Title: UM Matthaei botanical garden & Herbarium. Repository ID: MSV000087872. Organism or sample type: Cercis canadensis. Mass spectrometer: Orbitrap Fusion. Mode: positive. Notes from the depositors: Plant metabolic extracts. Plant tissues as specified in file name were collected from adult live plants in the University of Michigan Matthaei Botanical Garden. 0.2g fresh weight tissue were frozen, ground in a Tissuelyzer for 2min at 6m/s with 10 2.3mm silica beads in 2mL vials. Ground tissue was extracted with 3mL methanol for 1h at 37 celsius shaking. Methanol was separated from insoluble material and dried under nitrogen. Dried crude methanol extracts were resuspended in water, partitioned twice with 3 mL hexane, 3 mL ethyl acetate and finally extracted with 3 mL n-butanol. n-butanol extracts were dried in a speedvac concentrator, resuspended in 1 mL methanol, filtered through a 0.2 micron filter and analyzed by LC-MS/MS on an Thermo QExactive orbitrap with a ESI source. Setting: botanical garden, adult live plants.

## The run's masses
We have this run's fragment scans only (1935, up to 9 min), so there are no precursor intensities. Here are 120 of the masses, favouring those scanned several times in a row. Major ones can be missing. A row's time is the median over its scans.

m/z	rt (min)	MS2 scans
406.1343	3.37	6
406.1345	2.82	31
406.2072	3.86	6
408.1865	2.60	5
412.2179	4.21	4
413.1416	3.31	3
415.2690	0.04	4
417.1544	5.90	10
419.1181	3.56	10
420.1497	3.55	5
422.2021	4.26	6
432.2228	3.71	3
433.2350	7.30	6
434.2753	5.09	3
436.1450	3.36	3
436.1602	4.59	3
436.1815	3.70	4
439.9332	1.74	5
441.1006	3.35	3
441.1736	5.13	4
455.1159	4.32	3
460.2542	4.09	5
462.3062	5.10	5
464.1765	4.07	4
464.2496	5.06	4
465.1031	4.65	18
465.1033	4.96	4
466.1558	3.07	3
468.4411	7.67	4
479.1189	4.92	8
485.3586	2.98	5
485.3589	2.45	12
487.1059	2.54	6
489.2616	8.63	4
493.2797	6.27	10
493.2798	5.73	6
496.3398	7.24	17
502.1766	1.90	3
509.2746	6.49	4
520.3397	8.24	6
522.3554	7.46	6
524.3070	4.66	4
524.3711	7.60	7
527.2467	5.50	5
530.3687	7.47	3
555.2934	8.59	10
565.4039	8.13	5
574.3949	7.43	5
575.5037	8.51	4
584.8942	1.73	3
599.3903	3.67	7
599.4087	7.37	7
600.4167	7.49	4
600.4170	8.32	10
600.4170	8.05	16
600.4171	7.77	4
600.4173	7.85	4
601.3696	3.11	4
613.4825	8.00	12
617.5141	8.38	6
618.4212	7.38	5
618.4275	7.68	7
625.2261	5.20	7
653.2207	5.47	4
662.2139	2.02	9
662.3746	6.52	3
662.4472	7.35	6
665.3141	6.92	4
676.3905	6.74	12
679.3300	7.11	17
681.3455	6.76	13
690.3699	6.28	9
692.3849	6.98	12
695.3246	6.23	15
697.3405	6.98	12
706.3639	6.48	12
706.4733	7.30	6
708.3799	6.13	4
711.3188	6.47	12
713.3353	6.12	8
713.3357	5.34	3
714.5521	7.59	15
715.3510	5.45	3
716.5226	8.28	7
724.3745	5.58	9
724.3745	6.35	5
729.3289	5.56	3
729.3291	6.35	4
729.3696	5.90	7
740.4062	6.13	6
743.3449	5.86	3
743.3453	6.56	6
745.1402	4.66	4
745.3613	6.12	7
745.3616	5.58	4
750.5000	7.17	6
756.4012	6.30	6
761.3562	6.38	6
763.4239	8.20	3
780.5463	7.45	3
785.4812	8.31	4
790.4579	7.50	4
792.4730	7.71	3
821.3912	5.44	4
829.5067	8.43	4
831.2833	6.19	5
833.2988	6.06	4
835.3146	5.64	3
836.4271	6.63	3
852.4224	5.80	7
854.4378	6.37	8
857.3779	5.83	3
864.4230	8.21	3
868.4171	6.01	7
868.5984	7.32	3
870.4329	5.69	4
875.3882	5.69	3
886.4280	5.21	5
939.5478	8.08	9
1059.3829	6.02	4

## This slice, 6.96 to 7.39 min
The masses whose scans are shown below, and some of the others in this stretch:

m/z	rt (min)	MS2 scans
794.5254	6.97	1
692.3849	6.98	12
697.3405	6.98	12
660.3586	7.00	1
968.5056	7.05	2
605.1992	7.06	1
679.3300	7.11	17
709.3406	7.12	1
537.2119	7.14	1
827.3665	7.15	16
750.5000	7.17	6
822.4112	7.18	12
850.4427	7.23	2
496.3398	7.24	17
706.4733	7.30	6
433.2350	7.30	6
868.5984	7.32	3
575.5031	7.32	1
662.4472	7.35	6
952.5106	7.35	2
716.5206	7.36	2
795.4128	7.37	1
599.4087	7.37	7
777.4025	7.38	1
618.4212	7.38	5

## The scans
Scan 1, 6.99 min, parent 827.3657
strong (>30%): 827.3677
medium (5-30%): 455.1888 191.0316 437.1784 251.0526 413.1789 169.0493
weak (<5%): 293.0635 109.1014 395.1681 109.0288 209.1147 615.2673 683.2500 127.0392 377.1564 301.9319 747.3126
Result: C38H60NaO18+; most likely C38H60O18 as [M+Na]+. No structure assigned. Estimated probability 0.87.
Peaks: 827.3677 = precursor | 615.2673 = C29H43O14+ | 413.1789 = C18H30NaO9+ | 395.1681 = C18H28NaO8+ | 293.0635 = C12H14NaO7+ | 251.0526 = C10H12NaO6+ | 209.1147 = C10H18NaO3+ | 191.0316 = C8H8NaO4+ | 169.0493 = C8H9O4+ | 127.0392 = C6H7O3+ | 109.1014 = C8H13+ | 109.0288 = C6H5O2+

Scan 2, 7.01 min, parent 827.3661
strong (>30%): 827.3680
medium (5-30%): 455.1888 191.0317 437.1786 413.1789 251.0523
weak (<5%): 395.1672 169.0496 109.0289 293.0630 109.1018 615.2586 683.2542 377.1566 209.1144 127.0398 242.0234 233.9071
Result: C38H60NaO18+; most likely C38H60O18 as [M+Na]+. No structure assigned. Estimated probability 0.87.
Peaks: 827.3680 = precursor | 683.2542 = C30H44NaO16+ | 437.1786 = C20H30NaO9+ | 413.1789 = C18H30NaO9+ | 191.0317 = C8H8NaO4+ | 169.0496 = C8H9O4+ | 127.0398 = C6H7O3+ | 109.1018 = C8H13+ | 109.0289 = C6H5O2+

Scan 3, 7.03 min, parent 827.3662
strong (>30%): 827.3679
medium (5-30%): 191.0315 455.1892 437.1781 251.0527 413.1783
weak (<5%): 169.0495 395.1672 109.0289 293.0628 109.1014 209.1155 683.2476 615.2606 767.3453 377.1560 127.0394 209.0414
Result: C38H60NaO18+; most likely C38H60O18 as [M+Na]+. No structure assigned. Estimated probability 0.87.
Peaks: 827.3679 = precursor | 455.1892 = C20H32NaO10+ | 377.1560 = C27H21O2+ | 251.0527 = C10H12NaO6+ | 209.1155 = C10H18NaO3+ | 191.0315 = C8H8NaO4+ | 169.0495 = C8H9O4+ | 127.0394 = C6H7O3+ | 109.1014 = C8H13+ | 109.0289 = C6H5O2+

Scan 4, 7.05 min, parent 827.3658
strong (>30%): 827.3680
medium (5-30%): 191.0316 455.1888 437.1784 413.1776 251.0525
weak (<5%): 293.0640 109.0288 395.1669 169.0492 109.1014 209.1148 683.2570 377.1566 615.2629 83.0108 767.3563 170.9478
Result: C38H60NaO18+; most likely C38H60O18 as [M+Na]+. No structure assigned. Estimated probability 0.87.
Peaks: 827.3680 = precursor | 615.2629 = C27H44NaO14+ | 293.0640 = C12H14NaO7+ | 251.0525 = C10H12NaO6+ | 209.1148 = C10H18NaO3+ | 191.0316 = C8H8NaO4+ | 169.0492 = C8H9O4+ | 109.1014 = C8H13+ | 109.0288 = C6H5O2+ | 83.0108 = C2H4NaO2+

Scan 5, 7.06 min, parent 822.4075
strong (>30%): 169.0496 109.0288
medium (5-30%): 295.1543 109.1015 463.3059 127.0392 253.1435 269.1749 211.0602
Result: Small ions: 127.0392 C6H7O3+, 109.1015 C8H13+, 109.0288 C6H5O2+.

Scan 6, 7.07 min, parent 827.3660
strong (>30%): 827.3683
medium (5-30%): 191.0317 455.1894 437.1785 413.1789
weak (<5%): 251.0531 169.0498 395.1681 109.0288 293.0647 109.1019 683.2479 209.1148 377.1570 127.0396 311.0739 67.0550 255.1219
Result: C38H60NaO18+; most likely C38H60O18 as [M+Na]+. No structure assigned. Estimated probability 0.87.
Peaks: 827.3683 = precursor | 455.1894 = C20H32NaO10+ | 437.1785 = C20H30NaO9+ | 413.1789 = C18H30NaO9+ | 395.1681 = C18H28NaO8+ | 311.0739 = C12H16NaO8+ | 293.0647 = C12H14NaO7+ | 255.1219 = C11H20NaO5+ | 251.0531 = C10H12NaO6+ | 209.1148 = C10H18NaO3+ | 191.0317 = C8H8NaO4+ | 169.0498 = C8H9O4+ | 127.0396 = C6H7O3+ | 109.1019 = C8H13+ | 109.0288 = C6H5O2+ | 67.0550 = C5H7+

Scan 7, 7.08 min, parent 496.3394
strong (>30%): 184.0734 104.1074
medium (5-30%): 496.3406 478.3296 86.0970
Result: lysophosphatidylcholine; LPC 16:0; C24H50NO7P; [M+H]+. The spectrum gives chain length, not branching or attachment site.
Peaks: 496.3406 = precursor | 478.3296 = C24H49NO6P+ (H2O lost) | 184.0734 = C5H15NO4P+ | 104.1074 = C5H14NO+ | 86.0970 = C5H12N+

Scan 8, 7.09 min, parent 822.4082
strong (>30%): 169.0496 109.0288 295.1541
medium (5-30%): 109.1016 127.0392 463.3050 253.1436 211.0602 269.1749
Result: C38H64NO18+; most likely C38H60O18 as [M+NH4]+. No structure assigned. Estimated probability 0.93.
Peaks: 269.1749 = C15H25O4+ | 253.1436 = C14H21O4+ | 211.0602 = C10H11O5+ | 169.0496 = C8H9O4+ | 127.0392 = C6H7O3+ | 109.1016 = C8H13+ | 109.0288 = C6H5O2+

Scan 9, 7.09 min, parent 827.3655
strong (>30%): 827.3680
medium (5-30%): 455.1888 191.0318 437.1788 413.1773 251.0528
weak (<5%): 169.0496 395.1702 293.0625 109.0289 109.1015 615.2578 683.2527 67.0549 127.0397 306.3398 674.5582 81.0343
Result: C38H60NaO18+; most likely C38H60O18 as [M+Na]+. No structure assigned. Estimated probability 0.86.
Peaks: 827.3680 = precursor | 683.2527 = C30H44NaO16+ | 437.1788 = C20H30NaO9+ | 413.1773 = C27H25O4+ | 395.1702 = C18H28NaO8+ | 251.0528 = C10H12NaO6+ | 191.0318 = C8H8NaO4+ | 169.0496 = C8H9O4+ | 127.0397 = C6H7O3+ | 109.1015 = C8H13+ | 109.0289 = C6H5O2+ | 81.0343 = C5H5O+ | 67.0549 = C5H7+

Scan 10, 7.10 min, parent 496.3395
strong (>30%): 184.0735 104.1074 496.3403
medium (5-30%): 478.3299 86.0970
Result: Fragments are those of a lysophosphatidylcholine. Mass fits LPC 16:0, C24H50NO7P, as [M+H]+.
Peaks: 496.3403 = precursor | 478.3299 = C24H49NO6P+ (H2O lost) | 184.0735 = C5H15NO4P+ | 104.1074 = C5H14NO+ | 86.0970 = C5H12N+

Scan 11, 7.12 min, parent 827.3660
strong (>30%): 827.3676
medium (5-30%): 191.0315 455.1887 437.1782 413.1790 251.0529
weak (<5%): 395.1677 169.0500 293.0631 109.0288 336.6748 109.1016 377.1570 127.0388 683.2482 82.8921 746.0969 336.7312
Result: C38H60NaO18+; most likely C38H60O18 as [M+Na]+. No structure assigned. Estimated probability 0.87.
Peaks: 827.3676 = precursor | 413.1790 = C18H30NaO9+ | 251.0529 = C10H12NaO6+ | 191.0315 = C8H8NaO4+ | 169.0500 = C8H9O4+ | 127.0388 = C6H7O3+ | 109.1016 = C8H13+ | 109.0288 = C6H5O2+

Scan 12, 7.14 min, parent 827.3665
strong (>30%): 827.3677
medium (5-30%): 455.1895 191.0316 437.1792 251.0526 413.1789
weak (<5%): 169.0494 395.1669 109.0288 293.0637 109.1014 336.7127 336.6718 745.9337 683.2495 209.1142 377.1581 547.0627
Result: C38H60NaO18+; most likely C38H60O18 as [M+Na]+. No structure assigned. Estimated probability 0.86.
Peaks: 827.3677 = precursor | 455.1895 = C20H32NaO10+ | 437.1792 = C20H30NaO9+ | 413.1789 = C18H30NaO9+ | 377.1581 = C18H26NaO7+ | 293.0637 = C12H14NaO7+ | 251.0526 = C10H12NaO6+ | 191.0316 = C8H8NaO4+ | 169.0494 = C8H9O4+ | 109.1014 = C8H13+ | 109.0288 = C6H5O2+

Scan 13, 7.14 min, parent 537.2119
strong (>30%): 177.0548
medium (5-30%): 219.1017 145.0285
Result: Composition C30H33O9+; not identified further. Estimated probability 1.00.
Peaks: 219.1017 = C13H15O3+ | 177.0548 = C10H9O3+ | 145.0285 = C9H5O2+

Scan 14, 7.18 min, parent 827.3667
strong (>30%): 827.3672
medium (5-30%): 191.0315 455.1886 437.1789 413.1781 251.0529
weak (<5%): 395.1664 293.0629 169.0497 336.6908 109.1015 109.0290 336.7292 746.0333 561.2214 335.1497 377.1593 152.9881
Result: C38H60NaO18+; most likely C38H60O18 as [M+Na]+. No structure assigned. Estimated probability 0.86.
Peaks: 827.3672 = precursor | 561.2214 = C25H37O14+ | 437.1789 = C20H30NaO9+ | 395.1664 = C27H23O3+ | 377.1593 = C18H26NaO7+ | 335.1497 = C18H23O6+ | 251.0529 = C10H12NaO6+ | 191.0315 = C8H8NaO4+ | 169.0497 = C8H9O4+ | 109.1015 = C8H13+ | 109.0290 = C6H5O2+

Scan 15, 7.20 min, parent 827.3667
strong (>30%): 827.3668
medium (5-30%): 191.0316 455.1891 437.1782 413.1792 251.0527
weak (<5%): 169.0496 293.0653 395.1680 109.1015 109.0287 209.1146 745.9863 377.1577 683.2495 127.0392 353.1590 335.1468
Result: C38H60NaO18+; most likely C38H60O18 as [M+Na]+. No structure assigned. Estimated probability 0.86.
Peaks: 827.3668 = precursor | 455.1891 = C20H32NaO10+ | 413.1792 = C18H30NaO9+ | 395.1680 = C18H28NaO8+ | 377.1577 = C18H26NaO7+ | 353.1590 = C16H26NaO7+ | 335.1468 = C16H24NaO6+ | 251.0527 = C10H12NaO6+ | 209.1146 = C10H18NaO3+ | 191.0316 = C8H8NaO4+ | 169.0496 = C8H9O4+ | 127.0392 = C6H7O3+ | 109.1015 = C8H13+ | 109.0287 = C6H5O2+

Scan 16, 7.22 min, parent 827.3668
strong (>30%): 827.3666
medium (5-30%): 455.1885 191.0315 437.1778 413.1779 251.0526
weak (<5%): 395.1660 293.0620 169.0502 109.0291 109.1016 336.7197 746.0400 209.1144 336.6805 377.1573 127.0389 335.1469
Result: C38H60NaO18+; most likely C38H60O18 as [M+Na]+. No structure assigned.

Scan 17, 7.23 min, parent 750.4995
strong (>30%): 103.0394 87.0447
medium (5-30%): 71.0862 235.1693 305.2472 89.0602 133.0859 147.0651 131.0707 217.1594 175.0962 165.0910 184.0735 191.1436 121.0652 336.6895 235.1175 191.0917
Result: C38H72NO13+; most likely C38H68O13 as [M+NH4]+. No structure assigned. Estimated probability 0.97.
Peaks: 235.1693 = C15H23O2+ | 217.1594 = C15H21O+ | 191.1436 = C13H19O+ | 191.0917 = C8H15O5+ | 175.0962 = C8H15O4+ | 165.0910 = C10H13O2+ | 147.0651 = C6H11O4+ | 133.0859 = C6H13O3+ | 131.0707 = C6H11O3+ | 121.0652 = C8H9O+ | 103.0394 = C4H7O3+ | 89.0602 = C4H9O2+ | 87.0447 = C4H7O2+ | 71.0862 = C5H11+
Ranked candidates for C38H68O13 [M+NH4]+: CCC(C)(C)c1ccc(OCCOCCOCCOCCOCCOCCOCCOCCOCCOCCOCC(=O)O)c(C(C)(C)CC)c1 (in silico) 0.15 | other 0.85

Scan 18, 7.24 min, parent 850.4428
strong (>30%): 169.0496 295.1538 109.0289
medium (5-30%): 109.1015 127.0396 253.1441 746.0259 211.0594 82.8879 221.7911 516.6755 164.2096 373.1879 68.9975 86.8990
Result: C40H68NO18+; most likely C40H64O18 as [M+NH4]+. No structure assigned. Estimated probability 0.87.
Peaks: 373.1879 = C18H29O8+ | 253.1441 = C14H21O4+ | 169.0496 = C8H9O4+ | 127.0396 = C6H7O3+ | 109.1015 = C8H13+ | 109.0289 = C6H5O2+ | 68.9975 = C3HO2+

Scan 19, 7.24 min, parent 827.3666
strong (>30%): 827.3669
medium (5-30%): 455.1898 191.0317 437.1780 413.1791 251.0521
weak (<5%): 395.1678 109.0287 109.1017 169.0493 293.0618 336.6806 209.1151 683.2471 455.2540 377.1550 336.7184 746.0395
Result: C38H60NaO18+; most likely C38H60O18 as [M+Na]+. No structure assigned. Estimated probability 0.86.
Peaks: 827.3669 = precursor | 455.1898 = C20H32NaO10+ | 413.1791 = C18H30NaO9+ | 377.1550 = C27H21O2+ | 209.1151 = C10H18NaO3+ | 191.0317 = C8H8NaO4+ | 169.0493 = C8H9O4+ | 109.1017 = C8H13+ | 109.0287 = C6H5O2+

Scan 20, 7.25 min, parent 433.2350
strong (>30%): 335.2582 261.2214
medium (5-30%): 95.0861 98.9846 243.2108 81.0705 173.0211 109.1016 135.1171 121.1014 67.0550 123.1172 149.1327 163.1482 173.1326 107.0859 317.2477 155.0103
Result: Composition C21H38O7P+; not identified further. Estimated probability 1.00. Class: Glycerophospholipids.
Peaks: 261.2214 = C18H29O+ | 243.2108 = C18H27+ | 173.1326 = C13H17+ | 173.0211 = C3H10O6P+ | 163.1482 = C12H19+ | 155.0103 = C3H8O5P+ | 149.1327 = C11H17+ | 135.1171 = C10H15+ | 123.1172 = C9H15+ | 121.1014 = C9H13+ | 109.1016 = C8H13+ | 107.0859 = C8H11+ | 98.9846 = H4O4P+ | 95.0861 = C7H11+ | 81.0705 = C6H9+ | 67.0550 = C5H7+

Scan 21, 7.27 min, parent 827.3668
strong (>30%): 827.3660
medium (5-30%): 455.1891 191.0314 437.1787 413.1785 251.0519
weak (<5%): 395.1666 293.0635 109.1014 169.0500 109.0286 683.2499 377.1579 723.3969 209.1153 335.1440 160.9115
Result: C38H60NaO18+; most likely C38H60O18 as [M+Na]+. No structure assigned. Estimated probability 0.87.
Peaks: 827.3660 = precursor | 455.1891 = C20H32NaO10+ | 437.1787 = C20H30NaO9+ | 413.1785 = C18H30NaO9+ | 395.1666 = C27H23O3+ | 377.1579 = C18H26NaO7+ | 335.1440 = C25H19O+ | 293.0635 = C12H14NaO7+ | 209.1153 = C10H18NaO3+ | 191.0314 = C8H8NaO4+ | 169.0500 = C8H9O4+ | 109.1014 = C8H13+ | 109.0286 = C6H5O2+

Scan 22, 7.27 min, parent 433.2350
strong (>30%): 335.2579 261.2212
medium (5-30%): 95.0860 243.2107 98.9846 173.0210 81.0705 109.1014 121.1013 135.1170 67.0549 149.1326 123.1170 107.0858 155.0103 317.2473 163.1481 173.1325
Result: Composition C21H38O7P+; not identified further.

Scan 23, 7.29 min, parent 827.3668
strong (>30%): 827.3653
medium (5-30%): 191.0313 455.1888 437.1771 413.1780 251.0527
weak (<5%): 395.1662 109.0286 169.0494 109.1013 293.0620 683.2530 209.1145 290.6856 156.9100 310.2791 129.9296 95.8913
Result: C38H60NaO18+; most likely C38H60O18 as [M+Na]+. No structure assigned. Estimated probability 0.86.
Peaks: 827.3653 = precursor | 683.2530 = C30H44NaO16+ | 437.1771 = C29H25O4+ | 395.1662 = C27H23O3+ | 251.0527 = C10H12NaO6+ | 191.0313 = C8H8NaO4+ | 169.0494 = C8H9O4+ | 109.1013 = C8H13+ | 109.0286 = C6H5O2+

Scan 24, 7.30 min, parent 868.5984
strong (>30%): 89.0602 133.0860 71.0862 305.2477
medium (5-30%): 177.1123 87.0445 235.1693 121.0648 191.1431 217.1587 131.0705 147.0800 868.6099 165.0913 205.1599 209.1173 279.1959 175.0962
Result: Ion formula probably C44H86NO15+. Estimated probability 0.59.
Peaks: 868.6099 = precursor | 305.2477 = C20H33O2+ | 279.1959 = C17H27O3+ | 235.1693 = C15H23O2+ | 217.1587 = C15H21O+ | 209.1173 = C12H17O3+ | 205.1599 = C14H21O+ | 191.1431 = C13H19O+ | 177.1123 = C8H17O4+ | 175.0962 = C8H15O4+ | 165.0913 = C10H13O2+ | 147.0800 = C10H11O+ | 133.0860 = C6H13O3+ | 131.0705 = C6H11O3+ | 121.0648 = C8H9O+ | 89.0602 = C4H9O2+ | 87.0445 = C4H7O2+ | 71.0862 = C5H11+
Ranked candidates for C44H82O15 [M+NH4]+: CCCCCCCCCCc1ccc(OCCOCCOCCOCCOCCOCCOCCOCCOCCOCCOCCOCCOCCOCCO)cc1 (in silico) 0.22 | other 0.78

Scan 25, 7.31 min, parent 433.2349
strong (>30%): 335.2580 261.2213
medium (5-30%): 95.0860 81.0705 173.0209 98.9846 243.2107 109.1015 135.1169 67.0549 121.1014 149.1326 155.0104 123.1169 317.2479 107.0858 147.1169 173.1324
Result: Composition C21H38O7P+; not identified further. Estimated probability 1.00. Class: Glycerophospholipids.
Peaks: 261.2213 = C18H29O+ | 243.2107 = C18H27+ | 173.1324 = C13H17+ | 173.0209 = C3H10O6P+ | 155.0104 = C3H8O5P+ | 149.1326 = C11H17+ | 147.1169 = C11H15+ | 135.1169 = C10H15+ | 123.1169 = C9H15+ | 121.1014 = C9H13+ | 109.1015 = C8H13+ | 107.0858 = C8H11+ | 98.9846 = H4O4P+ | 95.0860 = C7H11+ | 81.0705 = C6H9+ | 67.0549 = C5H7+

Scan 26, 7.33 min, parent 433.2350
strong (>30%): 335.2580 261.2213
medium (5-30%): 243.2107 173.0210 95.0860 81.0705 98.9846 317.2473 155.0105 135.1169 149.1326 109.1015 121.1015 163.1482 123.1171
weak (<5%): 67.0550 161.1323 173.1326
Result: Composition C21H38O7P+; not identified further.

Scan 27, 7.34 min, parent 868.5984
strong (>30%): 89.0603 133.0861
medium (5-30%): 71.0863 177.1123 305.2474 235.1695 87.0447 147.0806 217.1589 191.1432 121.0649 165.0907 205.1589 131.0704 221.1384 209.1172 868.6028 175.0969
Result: Ion formula probably C44H86NO15+. Estimated probability 0.59.
Peaks: 868.6028 = precursor | 235.1695 = C15H23O2+ | 221.1384 = C10H21O5+ | 217.1589 = C15H21O+ | 209.1172 = C12H17O3+ | 205.1589 = C14H21O+ | 191.1432 = C13H19O+ | 177.1123 = C8H17O4+ | 175.0969 = C8H15O4+ | 165.0907 = C10H13O2+ | 147.0806 = C10H11O+ | 133.0861 = C6H13O3+ | 131.0704 = C6H11O3+ | 121.0649 = C8H9O+ | 89.0603 = C4H9O2+ | 87.0447 = C4H7O2+ | 71.0863 = C5H11+
Ranked candidates for C44H82O15 [M+NH4]+: CCCCCCCCCCc1ccc(OCCOCCOCCOCCOCCOCCOCCOCCOCCOCCOCCOCCOCCOCCO)cc1 (in silico) 0.22 | other 0.78

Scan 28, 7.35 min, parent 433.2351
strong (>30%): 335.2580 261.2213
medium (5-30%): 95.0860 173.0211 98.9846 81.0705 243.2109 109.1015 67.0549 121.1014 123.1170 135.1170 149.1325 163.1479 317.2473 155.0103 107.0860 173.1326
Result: Composition C21H38O7P+; not identified further. Estimated probability 1.00. Class: Glycerophospholipids.
Peaks: 261.2213 = C18H29O+ | 243.2109 = C18H27+ | 173.1326 = C13H17+ | 173.0211 = C3H10O6P+ | 163.1479 = C12H19+ | 155.0103 = C3H8O5P+ | 149.1325 = C11H17+ | 135.1170 = C10H15+ | 123.1170 = C9H15+ | 121.1014 = C9H13+ | 109.1015 = C8H13+ | 107.0860 = C8H11+ | 98.9846 = H4O4P+ | 95.0860 = C7H11+ | 81.0705 = C6H9+ | 67.0549 = C5H7+

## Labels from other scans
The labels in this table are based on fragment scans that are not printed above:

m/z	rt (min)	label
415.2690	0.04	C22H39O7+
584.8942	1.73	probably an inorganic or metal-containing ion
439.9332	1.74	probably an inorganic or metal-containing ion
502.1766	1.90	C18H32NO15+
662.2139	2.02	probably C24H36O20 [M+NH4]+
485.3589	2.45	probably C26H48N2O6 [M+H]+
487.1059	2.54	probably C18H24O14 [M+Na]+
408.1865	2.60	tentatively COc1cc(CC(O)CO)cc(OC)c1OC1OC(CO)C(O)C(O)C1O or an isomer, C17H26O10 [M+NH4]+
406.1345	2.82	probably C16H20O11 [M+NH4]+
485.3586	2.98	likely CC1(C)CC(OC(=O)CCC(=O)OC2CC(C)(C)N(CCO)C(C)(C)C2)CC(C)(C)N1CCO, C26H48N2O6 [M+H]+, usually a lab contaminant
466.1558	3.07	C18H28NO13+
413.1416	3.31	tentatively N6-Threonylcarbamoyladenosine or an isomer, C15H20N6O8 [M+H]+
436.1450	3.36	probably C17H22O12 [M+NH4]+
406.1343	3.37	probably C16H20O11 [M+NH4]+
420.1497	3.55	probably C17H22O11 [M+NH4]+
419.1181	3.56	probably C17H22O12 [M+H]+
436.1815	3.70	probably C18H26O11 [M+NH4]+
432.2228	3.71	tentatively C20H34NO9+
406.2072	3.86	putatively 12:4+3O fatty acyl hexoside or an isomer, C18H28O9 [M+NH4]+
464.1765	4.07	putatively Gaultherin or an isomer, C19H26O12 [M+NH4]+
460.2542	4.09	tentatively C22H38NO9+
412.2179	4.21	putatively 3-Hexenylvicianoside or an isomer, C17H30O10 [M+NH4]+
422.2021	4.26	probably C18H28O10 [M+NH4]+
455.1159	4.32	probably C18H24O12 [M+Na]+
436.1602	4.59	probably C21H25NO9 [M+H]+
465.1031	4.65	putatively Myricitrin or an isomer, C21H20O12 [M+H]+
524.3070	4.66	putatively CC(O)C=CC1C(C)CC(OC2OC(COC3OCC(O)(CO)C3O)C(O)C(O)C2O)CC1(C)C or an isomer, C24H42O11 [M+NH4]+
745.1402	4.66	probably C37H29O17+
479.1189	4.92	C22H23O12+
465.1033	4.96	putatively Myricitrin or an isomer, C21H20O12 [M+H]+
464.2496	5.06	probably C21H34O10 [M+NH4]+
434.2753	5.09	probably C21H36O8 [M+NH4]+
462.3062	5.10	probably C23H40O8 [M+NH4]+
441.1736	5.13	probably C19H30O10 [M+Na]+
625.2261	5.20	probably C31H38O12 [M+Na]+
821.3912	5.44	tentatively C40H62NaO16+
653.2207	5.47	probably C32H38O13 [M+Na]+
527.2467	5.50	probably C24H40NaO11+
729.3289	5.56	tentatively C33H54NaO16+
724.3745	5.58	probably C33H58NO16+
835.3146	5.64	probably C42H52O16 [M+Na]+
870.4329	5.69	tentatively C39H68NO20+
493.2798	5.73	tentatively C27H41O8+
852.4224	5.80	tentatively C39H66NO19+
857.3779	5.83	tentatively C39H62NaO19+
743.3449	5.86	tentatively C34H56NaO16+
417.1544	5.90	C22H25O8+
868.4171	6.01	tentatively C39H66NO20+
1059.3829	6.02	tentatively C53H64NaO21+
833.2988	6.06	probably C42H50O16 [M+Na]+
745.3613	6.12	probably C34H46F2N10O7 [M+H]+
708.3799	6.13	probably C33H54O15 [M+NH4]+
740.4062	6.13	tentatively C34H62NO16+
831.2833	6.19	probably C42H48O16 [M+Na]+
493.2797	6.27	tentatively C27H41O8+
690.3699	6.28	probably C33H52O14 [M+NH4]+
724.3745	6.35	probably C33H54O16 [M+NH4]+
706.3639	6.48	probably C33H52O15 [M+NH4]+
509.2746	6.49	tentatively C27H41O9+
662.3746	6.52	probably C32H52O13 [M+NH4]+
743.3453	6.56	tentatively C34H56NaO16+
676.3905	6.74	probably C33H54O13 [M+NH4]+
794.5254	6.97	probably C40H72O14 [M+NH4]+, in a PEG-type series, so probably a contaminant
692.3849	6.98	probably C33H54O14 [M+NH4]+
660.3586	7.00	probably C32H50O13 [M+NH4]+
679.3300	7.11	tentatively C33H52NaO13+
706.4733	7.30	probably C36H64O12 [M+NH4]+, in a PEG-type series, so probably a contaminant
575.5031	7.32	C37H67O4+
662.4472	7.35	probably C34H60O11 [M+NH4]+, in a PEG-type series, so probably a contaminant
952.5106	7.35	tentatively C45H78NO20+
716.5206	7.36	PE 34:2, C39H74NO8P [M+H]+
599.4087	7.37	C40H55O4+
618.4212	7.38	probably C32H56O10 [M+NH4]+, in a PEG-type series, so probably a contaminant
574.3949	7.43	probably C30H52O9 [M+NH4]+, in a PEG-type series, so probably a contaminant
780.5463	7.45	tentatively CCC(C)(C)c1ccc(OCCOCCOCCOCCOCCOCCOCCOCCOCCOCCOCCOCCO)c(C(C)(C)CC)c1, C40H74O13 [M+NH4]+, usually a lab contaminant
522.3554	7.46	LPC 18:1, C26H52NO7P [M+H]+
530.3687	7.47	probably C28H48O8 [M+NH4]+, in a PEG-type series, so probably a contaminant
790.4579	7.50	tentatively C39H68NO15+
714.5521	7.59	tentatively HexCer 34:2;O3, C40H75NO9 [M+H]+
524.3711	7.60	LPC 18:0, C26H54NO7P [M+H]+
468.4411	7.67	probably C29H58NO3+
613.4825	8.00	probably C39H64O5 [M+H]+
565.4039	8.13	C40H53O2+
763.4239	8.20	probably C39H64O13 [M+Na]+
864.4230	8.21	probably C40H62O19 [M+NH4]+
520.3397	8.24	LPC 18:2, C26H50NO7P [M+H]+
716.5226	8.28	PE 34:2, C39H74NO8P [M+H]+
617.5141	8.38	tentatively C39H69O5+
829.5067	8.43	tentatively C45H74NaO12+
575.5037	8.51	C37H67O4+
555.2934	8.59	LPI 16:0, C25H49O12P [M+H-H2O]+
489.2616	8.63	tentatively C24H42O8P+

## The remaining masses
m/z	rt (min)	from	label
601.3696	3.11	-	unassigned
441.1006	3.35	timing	probably [M+Na]+ of the molecule that gives 436.1450 (C17H22O12)
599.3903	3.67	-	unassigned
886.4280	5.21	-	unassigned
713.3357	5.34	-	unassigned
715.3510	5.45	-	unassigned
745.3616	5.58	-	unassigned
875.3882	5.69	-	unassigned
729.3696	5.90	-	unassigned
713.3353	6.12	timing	probably [M+Na]+ of the molecule that gives 708.3799 (C33H54O15)
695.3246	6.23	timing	probably [M+Na]+ of the molecule that gives 690.3699 (C33H52O14)
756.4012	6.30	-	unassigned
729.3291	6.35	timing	probably [M+Na]+ of the molecule that gives 724.3745 (C33H54O16)
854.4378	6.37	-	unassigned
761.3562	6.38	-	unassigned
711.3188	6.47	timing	probably [M+Na]+ of the molecule that gives 706.3639 (C33H52O15)
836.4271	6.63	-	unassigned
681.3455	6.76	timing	probably [M+Na]+ of the molecule that gives 676.3905 (C33H54O13)
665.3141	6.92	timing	probably [M+Na]+ of the molecule that gives 660.3586 (C32H50O13)
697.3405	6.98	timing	probably [M+Na]+ of the molecule that gives 692.3849 (C33H54O14)
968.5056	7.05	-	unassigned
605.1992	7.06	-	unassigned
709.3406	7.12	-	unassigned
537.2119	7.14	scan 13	C30H33O9+
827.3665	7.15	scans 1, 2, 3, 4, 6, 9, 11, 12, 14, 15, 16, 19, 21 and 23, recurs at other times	probably C38H60O18 [M+Na]+ (perhaps background, or a peak's tail)
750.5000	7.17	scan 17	probably C38H68O13 [M+NH4]+, in a PEG-type series, so probably a contaminant
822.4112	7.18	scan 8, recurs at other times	probably C38H60O18 [M+NH4]+ (perhaps background, or a peak's tail)
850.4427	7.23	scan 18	probably C40H64O18 [M+NH4]+
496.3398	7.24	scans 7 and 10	LPC 16:0, C24H50NO7P [M+H]+
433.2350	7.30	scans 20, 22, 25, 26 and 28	C21H38O7P+
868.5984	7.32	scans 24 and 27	tentatively C44H86NO15+, in a PEG-type series, so probably a contaminant
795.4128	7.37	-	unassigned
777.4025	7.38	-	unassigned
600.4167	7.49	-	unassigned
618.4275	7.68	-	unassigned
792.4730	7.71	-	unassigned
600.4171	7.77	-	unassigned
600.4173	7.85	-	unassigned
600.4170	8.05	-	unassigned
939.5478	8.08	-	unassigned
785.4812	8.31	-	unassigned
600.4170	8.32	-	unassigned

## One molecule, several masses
- At 3.36 min, 2 masses probably come from one molecule, C17H22O12: 436.1450 [M+NH4]+ and 441.1006 [M+Na]+.
- At 6.13 min, 2 masses probably come from one molecule, C33H54O15: 708.3799 [M+NH4]+ and 713.3353 [M+Na]+.
- At 6.28 min, 2 masses probably come from one molecule, C33H52O14: 690.3699 [M+NH4]+ and 695.3246 [M+Na]+.
- At 6.35 min, 2 masses probably come from one molecule, C33H54O16: 724.3745 [M+NH4]+ and 729.3291 [M+Na]+.
- At 6.48 min, 2 masses probably come from one molecule, C33H52O15: 706.3639 [M+NH4]+ and 711.3188 [M+Na]+.
- At 6.74 min, 2 masses probably come from one molecule, C33H54O13: 676.3905 [M+NH4]+ and 681.3455 [M+Na]+.
- At 6.98 min, 2 masses probably come from one molecule, C33H54O14: 692.3849 [M+NH4]+ and 697.3405 [M+Na]+.
- At 7.00 min, 2 masses probably come from one molecule, C32H50O13: 660.3586 [M+NH4]+ and 665.3141 [M+Na]+.